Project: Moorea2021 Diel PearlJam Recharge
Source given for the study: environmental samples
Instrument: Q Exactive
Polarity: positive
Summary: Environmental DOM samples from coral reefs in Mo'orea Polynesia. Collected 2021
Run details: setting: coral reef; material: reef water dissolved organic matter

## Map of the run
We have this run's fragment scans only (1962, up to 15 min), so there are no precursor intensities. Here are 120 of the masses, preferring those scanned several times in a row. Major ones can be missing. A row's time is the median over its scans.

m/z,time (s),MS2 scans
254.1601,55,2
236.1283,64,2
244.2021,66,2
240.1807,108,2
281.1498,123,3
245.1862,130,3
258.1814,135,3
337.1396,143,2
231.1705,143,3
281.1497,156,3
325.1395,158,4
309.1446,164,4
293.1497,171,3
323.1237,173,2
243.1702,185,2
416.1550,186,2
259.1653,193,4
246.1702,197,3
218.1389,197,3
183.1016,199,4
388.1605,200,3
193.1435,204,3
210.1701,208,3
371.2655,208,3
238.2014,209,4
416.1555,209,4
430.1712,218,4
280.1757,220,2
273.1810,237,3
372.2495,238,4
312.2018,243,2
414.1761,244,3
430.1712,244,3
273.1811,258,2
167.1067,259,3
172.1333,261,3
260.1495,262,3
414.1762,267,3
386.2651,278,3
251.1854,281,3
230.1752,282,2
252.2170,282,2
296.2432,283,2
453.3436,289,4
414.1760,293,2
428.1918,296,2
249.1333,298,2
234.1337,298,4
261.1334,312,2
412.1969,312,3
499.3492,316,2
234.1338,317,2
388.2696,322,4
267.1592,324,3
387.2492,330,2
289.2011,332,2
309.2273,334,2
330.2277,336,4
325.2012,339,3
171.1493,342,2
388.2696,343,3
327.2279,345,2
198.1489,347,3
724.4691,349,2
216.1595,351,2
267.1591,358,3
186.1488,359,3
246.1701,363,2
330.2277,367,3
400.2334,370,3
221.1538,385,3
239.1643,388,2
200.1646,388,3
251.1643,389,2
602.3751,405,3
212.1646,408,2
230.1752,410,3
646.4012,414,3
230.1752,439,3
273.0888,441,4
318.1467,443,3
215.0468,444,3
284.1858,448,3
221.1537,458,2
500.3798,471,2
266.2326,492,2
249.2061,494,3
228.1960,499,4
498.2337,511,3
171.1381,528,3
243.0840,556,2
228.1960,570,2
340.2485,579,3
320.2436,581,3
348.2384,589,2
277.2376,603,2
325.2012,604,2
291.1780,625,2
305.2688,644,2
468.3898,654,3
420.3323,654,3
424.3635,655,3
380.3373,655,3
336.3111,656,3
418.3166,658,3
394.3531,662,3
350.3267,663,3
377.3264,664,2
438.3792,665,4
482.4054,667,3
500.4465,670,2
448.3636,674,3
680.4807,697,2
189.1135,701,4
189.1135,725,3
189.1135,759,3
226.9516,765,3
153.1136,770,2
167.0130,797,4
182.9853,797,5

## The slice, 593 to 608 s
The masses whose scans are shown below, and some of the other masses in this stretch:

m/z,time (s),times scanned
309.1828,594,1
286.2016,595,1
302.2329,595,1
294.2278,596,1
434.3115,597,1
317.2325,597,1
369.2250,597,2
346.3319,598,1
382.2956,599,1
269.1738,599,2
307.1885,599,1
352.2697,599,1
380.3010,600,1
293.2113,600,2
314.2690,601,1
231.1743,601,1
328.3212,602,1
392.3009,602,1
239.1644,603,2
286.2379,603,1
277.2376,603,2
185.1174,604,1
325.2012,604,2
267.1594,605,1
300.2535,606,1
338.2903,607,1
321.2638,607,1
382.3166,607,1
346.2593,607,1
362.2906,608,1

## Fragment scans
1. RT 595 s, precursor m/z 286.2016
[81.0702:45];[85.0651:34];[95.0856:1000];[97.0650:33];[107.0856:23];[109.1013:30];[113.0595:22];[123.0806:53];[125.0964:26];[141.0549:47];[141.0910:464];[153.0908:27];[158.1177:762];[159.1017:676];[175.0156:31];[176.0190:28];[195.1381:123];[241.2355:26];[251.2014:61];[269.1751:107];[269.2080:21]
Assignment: The ion is C15H28NO4+. (p = 1.00).
Peaks:
- 81.0702: C6H9+
- 95.0856: C7H11+
- 123.0806: C8H11O+
- 141.0549: C7H9O3+
- 141.0910: C8H13O2+
- 158.1177: C8H16NO2+
- 159.1017: C8H15O3+
- 195.1381: C12H19O2+
- 269.1751: C15H25O4+

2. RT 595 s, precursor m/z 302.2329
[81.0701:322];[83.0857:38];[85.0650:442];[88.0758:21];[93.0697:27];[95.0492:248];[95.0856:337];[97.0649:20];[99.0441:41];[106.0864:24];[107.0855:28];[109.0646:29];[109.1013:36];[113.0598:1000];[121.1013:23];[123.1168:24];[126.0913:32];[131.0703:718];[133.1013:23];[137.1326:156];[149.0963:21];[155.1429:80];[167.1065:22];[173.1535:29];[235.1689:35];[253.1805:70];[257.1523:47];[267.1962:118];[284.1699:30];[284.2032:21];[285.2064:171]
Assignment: The ion is C16H32NO4+. (p = 1.00).
Peaks:
- 81.0701: C6H9+
- 85.0650: C5H9O+
- 95.0492: C6H7O+
- 95.0856: C7H11+
- 99.0441: C5H7O2+
- 113.0598: C6H9O2+
- 131.0703: C6H11O3+
- 137.1326: C10H17+
- 155.1429: C10H19O+
- 253.1805: C15H25O3+
- 267.1962: C16H27O3+
- 285.2064: C16H29O4+

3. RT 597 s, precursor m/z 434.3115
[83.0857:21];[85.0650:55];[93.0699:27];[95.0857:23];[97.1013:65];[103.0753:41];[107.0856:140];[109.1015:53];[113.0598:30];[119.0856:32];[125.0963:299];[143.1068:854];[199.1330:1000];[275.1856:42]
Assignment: Ion C22H44NO7+, likely [M+NH4]+ of C22H40O7; structure open. (p = 0.90).
Peaks:
- 85.0650: C5H9O+
- 97.1013: C7H13+
- 103.0753: C5H11O2+
- 107.0856: C8H11+
- 109.1015: C8H13+
- 125.0963: C8H13O+
- 143.1068: C8H15O2+
- 199.1330: C11H19O3+
- 275.1856: C14H27O5+

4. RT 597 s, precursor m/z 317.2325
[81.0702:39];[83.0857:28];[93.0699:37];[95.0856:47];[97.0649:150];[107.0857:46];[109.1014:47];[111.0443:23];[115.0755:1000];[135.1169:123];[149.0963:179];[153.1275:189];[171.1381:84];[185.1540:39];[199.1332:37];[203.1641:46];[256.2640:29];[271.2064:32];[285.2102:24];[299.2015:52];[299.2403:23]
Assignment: Ion C17H33O5+, likely [M+H]+ of C17H32O5; structure open. (p = 0.99).
Peaks:
- 95.0856: C7H11+
- 97.0649: C6H9O+
- 107.0857: C8H11+
- 109.1014: C8H13+
- 115.0755: C6H11O2+
- 135.1169: C10H15+
- 149.0963: C10H13O+
- 153.1275: C10H17O+
- 171.1381: C10H19O2+
- 203.1641: C11H23O3+

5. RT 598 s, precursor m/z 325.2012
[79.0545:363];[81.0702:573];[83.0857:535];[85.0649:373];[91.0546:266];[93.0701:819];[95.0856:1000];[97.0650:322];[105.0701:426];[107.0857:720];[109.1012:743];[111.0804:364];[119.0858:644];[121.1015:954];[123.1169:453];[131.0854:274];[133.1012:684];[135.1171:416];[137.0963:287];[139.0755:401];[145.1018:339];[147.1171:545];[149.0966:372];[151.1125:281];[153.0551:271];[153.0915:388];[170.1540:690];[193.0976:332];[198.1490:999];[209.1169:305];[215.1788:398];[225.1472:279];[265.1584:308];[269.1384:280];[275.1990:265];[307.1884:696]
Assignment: Ion C18H29O5+, likely [M+H]+ of C18H28O5; structure open. (p = 0.77).
Possible structures for C18H28O5 [M+H]+ (probability):
- Hymeglusin, CC(=CC(=O)O)C=C(C)CC(C)CCCCC1OC(=O)C1CO, p=0.19
- other, p=0.81
Peaks:
- 79.0545: C6H7+
- 81.0702: C6H9+
- 83.0857: C6H11+
- 85.0649: C5H9O+
- 91.0546: C7H7+
- 93.0701: C7H9+
- 95.0856: C7H11+
- 97.0650: C6H9O+
- 105.0701: C8H9+
- 107.0857: C8H11+
- 109.1012: C8H13+
- 111.0804: C7H11O+
- 119.0858: C9H11+
- 121.1015: C9H13+
- 123.1169: C9H15+
- 131.0854: C10H11+
- 133.1012: C10H13+
- 135.1171: C10H15+
- 137.0963: C9H13O+
- 139.0755: C8H11O2+
- 145.1018: C11H13+
- 147.1171: C11H15+
- 149.0966: C10H13O+
- 151.1125: C10H15O+
- 153.0551: C8H9O3+
- 153.0915: C9H13O2+
- 209.1169: C12H17O3+
- 215.1788: C16H23+
- 269.1384: C14H21O5+

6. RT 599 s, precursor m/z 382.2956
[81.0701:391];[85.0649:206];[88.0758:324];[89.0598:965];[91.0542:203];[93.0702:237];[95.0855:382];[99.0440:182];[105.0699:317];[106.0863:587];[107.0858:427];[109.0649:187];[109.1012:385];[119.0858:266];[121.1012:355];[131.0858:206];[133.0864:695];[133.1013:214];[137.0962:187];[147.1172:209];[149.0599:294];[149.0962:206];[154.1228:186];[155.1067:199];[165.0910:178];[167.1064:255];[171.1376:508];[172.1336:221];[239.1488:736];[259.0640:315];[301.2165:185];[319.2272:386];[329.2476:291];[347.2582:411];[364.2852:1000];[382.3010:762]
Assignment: The ion is C22H40NO4+. (p = 0.99).
Peaks:
- 81.0701: C6H9+
- 85.0649: C5H9O+
- 91.0542: C7H7+
- 93.0702: C7H9+
- 95.0855: C7H11+
- 99.0440: C5H7O2+
- 105.0699: C8H9+
- 107.0858: C8H11+
- 109.0649: C7H9O+
- 109.1012: C8H13+
- 119.0858: C9H11+
- 121.1012: C9H13+
- 131.0858: C10H11+
- 133.1013: C10H13+
- 137.0962: C9H13O+
- 147.1172: C11H15+
- 149.0599: C9H9O2+
- 149.0962: C10H13O+
- 154.1228: C9H16NO+
- 155.1067: C9H15O2+
- 165.0910: C10H13O2+
- 167.1064: C10H15O2+
- 171.1376: C10H19O2+
- 172.1336: C9H18NO2+
- 301.2165: C20H29O2+
- 319.2272: C20H31O3+
- 329.2476: C22H33O2+
- 347.2582: C22H35O3+
- 364.2852: C22H38NO3+

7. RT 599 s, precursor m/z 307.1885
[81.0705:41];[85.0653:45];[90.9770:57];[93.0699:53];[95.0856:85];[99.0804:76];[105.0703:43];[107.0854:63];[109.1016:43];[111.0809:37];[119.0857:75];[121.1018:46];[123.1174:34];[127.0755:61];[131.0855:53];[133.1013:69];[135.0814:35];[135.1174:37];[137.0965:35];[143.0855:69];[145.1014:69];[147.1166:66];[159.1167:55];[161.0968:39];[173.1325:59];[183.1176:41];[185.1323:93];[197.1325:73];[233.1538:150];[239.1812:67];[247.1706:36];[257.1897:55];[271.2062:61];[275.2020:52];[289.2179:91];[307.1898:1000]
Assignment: The ion is C16H28NaO4+. This ion alone may not settle the call. (p = 0.91).
Peaks:
- 81.0705: C6H9+
- 85.0653: C5H9O+
- 93.0699: C7H9+
- 95.0856: C7H11+
- 99.0804: C6H11O+
- 105.0703: C8H9+
- 107.0854: C8H11+
- 109.1016: C8H13+
- 111.0809: C7H11O+
- 119.0857: C9H11+
- 121.1018: C9H13+
- 123.1174: C9H15+
- 127.0755: C7H11O2+
- 131.0855: C10H11+
- 133.1013: C10H13+
- 135.0814: C9H11O+
- 135.1174: C10H15+
- 137.0965: C9H13O+
- 143.0855: C11H11+
- 145.1014: C11H13+
- 147.1166: C11H15+
- 159.1167: C12H15+
- 161.0968: C11H13O+
- 173.1325: C13H17+
- 183.1176: C14H15+
- 185.1323: C14H17+
- 197.1325: C15H17+
- 233.1538: C15H21O2+
- 307.1898: precursor

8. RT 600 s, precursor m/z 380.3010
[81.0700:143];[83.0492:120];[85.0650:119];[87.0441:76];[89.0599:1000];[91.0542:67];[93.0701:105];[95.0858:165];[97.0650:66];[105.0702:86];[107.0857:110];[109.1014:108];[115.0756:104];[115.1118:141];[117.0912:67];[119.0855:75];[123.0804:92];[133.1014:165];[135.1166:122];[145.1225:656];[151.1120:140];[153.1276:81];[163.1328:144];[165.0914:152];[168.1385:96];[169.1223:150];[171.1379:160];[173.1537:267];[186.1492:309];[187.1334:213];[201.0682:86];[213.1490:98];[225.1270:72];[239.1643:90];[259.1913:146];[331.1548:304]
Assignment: Best ion formula, uncertain: C19H42NO6+. (p = 0.51).
Peaks:
- 81.0700: C6H9+
- 83.0492: C5H7O+
- 85.0650: C5H9O+
- 87.0441: C4H7O2+
- 89.0599: C4H9O2+
- 91.0542: C7H7+
- 93.0701: C7H9+
- 95.0858: C7H11+
- 97.0650: C6H9O+
- 105.0702: C8H9+
- 107.0857: C8H11+
- 109.1014: C8H13+
- 115.0756: C6H11O2+
- 115.1118: C7H15O+
- 117.0912: C6H13O2+
- 119.0855: C9H11+
- 123.0804: C8H11O+
- 133.1014: C10H13+
- 135.1166: C10H15+
- 145.1225: C8H17O2+
- 151.1120: C10H15O+
- 153.1276: C10H17O+
- 163.1328: C8H19O3+
- 165.0914: C10H13O2+
- 168.1385: C10H18NO+
- 169.1223: C10H17O2+
- 171.1379: C10H19O2+
- 173.1537: C10H21O2+
- 186.1492: C10H20NO2+
- 187.1334: C10H19O3+

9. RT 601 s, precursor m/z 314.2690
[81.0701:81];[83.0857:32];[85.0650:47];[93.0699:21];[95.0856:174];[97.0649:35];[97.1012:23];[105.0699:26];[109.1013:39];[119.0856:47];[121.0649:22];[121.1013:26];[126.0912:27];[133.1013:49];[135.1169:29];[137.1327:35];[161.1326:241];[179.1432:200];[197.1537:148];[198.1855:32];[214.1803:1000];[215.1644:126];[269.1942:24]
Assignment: The ion is C18H36NO3+. (p = 0.91).
Peaks:
- 81.0701: C6H9+
- 85.0650: C5H9O+
- 95.0856: C7H11+
- 119.0856: C9H11+
- 133.1013: C10H13+
- 161.1326: C12H17+
- 197.1537: C12H21O2+
- 214.1803: C12H24NO2+
- 215.1644: C12H23O3+

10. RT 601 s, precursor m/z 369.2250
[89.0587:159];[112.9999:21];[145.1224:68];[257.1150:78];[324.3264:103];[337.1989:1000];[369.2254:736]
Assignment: Ion C18H34NaO6+, likely [M+Na]+ of C18H34O6; structure open. (p = 0.73).
Peaks:
- 145.1224: C8H17O2+
- 337.1989: C17H30NaO5+
- 369.2254: precursor

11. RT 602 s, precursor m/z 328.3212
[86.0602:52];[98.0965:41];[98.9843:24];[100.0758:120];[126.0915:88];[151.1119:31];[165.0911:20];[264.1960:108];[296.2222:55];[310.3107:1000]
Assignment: Ion C20H42NO2+, likely [M+H]+ of C20H41NO2; structure open. (p = 0.93).
Peaks:
- 86.0602: C4H8NO+
- 98.0965: C6H12N+
- 100.0758: C5H10NO+
- 126.0915: C7H12NO+
- 310.3107: C20H40NO+

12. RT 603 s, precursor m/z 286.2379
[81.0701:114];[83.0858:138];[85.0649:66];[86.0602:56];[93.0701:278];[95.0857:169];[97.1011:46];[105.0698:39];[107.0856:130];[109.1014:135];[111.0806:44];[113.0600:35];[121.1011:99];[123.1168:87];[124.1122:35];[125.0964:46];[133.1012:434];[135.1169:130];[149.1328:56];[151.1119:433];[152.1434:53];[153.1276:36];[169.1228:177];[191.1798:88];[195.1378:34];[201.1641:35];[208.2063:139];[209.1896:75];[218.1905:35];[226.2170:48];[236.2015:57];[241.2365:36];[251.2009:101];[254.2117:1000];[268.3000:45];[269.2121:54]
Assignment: The ion is C16H32NO3+. (p = 1.00).
Peaks:
- 81.0701: C6H9+
- 83.0858: C6H11+
- 85.0649: C5H9O+
- 86.0602: C4H8NO+
- 93.0701: C7H9+
- 95.0857: C7H11+
- 97.1011: C7H13+
- 107.0856: C8H11+
- 109.1014: C8H13+
- 111.0806: C7H11O+
- 121.1011: C9H13+
- 123.1168: C9H15+
- 125.0964: C8H13O+
- 133.1012: C10H13+
- 135.1169: C10H15+
- 149.1328: C11H17+
- 151.1119: C10H15O+
- 152.1434: C10H18N+
- 169.1228: C10H17O2+
- 191.1798: C14H23+
- 208.2063: C14H26N+
- 209.1896: C14H25O+
- 226.2170: C14H28NO+
- 236.2015: C15H26NO+
- 251.2009: C16H27O2+
- 254.2117: C15H28NO2+
- 269.2121: C16H29O3+

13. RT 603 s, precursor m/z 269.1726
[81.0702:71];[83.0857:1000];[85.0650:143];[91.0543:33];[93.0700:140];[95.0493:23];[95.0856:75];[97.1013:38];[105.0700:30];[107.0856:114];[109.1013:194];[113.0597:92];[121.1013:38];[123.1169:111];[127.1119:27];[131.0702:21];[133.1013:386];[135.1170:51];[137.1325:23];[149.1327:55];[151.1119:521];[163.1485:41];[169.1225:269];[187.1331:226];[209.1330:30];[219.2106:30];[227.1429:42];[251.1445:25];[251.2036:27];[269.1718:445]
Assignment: Best ion formula, uncertain: C13H26NaO4+. This scan alone may not settle the call. (p = 0.86).
Peaks:
- 81.0702: C6H9+
- 83.0857: C6H11+
- 85.0650: C5H9O+
- 93.0700: C7H9+
- 95.0856: C7H11+
- 107.0856: C8H11+
- 109.1013: C8H13+
- 113.0597: C6H9O2+
- 123.1169: C9H15+
- 133.1013: C10H13+
- 135.1170: C10H15+
- 149.1327: C11H17+
- 151.1119: C10H15O+
- 163.1485: C12H19+
- 169.1225: C10H17O2+
- 187.1331: C10H19O3+
- 269.1718: precursor

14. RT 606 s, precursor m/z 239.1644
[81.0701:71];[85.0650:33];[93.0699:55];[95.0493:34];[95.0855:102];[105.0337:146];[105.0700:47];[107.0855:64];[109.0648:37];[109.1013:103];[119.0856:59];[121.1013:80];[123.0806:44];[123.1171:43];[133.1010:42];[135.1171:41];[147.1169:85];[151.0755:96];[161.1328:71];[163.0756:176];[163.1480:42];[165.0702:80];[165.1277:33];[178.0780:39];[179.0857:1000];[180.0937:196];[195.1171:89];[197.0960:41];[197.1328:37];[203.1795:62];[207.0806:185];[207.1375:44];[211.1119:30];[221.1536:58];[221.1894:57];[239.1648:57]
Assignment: The ion is C14H23O3+. Some main peaks are unassigned, so the spectrum may be mixed.

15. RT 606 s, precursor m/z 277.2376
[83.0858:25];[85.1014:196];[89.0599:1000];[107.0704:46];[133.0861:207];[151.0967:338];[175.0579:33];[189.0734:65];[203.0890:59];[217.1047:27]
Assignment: Likely 2-[2-(2-nonoxyethoxy)ethoxy]ethanol, CCCCCCCCCOCCOCCOCCO (C15H32O4, [M+H]+). (p = 0.73). Class: Organooxygen compounds.
Possible structures for C15H32O4 [M+H]+ (probability):
- 2-[2-(2-nonoxyethoxy)ethoxy]ethanol, CCCCCCCCCOCCOCCOCCO, p=0.73
- 2-[2-[2-(2-methyloctoxy)ethoxy]ethoxy]ethanol, CCCCCCC(C)COCCOCCOCCO, p=0.03
- other, p=0.24
Peaks:
- 85.1014: C6H13+ (*CCCCCC)
- 107.0704: C4H11O3+ (*OCCOCCO)
- 151.0967: C6H15O4+ (*OCCOCCOCCO)

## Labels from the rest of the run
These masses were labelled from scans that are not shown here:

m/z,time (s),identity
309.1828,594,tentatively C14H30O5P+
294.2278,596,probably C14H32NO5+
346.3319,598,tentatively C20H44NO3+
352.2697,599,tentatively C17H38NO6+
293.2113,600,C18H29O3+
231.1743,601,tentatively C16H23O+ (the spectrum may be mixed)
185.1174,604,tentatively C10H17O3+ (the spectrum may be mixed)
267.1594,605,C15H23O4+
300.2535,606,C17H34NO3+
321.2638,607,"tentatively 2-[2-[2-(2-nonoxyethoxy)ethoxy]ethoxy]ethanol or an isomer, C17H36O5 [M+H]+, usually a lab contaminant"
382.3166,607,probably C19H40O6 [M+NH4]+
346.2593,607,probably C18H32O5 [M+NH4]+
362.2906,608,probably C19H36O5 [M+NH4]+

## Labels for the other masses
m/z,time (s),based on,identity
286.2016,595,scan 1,C15H28NO4+
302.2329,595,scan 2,C16H32NO4+
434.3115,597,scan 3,probably C22H40O7 [M+NH4]+
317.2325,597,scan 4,probably C17H32O5 [M+H]+
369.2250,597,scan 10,probably C18H34O6 [M+Na]+
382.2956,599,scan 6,C22H40NO4+
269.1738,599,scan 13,tentatively C13H26NaO4+
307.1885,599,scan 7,probably C16H28NaO4+
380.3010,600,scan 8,tentatively C19H42NO6+
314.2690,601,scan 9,C18H36NO3+
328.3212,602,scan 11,probably C20H41NO2 [M+H]+
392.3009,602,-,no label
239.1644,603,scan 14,probably C14H23O3+ (the spectrum may be mixed)
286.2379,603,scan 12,C16H32NO3+
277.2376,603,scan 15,"likely 2-[2-(2-nonoxyethoxy)ethoxy]ethanol, C15H32O4 [M+H]+, usually a lab contaminant"
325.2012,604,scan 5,probably C18H28O5 [M+H]+
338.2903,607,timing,"probably [M+NH4]+ of the molecule that gives 321.2638 (C17H36O5), usually a lab contaminant"

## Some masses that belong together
- At 607 s, 2 masses probably come from one molecule, tentatively 2-[2-[2-(2-nonoxyethoxy)ethoxy]ethoxy]ethanol or an isomer (C17H36O5), usually a lab contaminant: 321.2638 [M+H]+ and 338.2903 [M+NH4]+.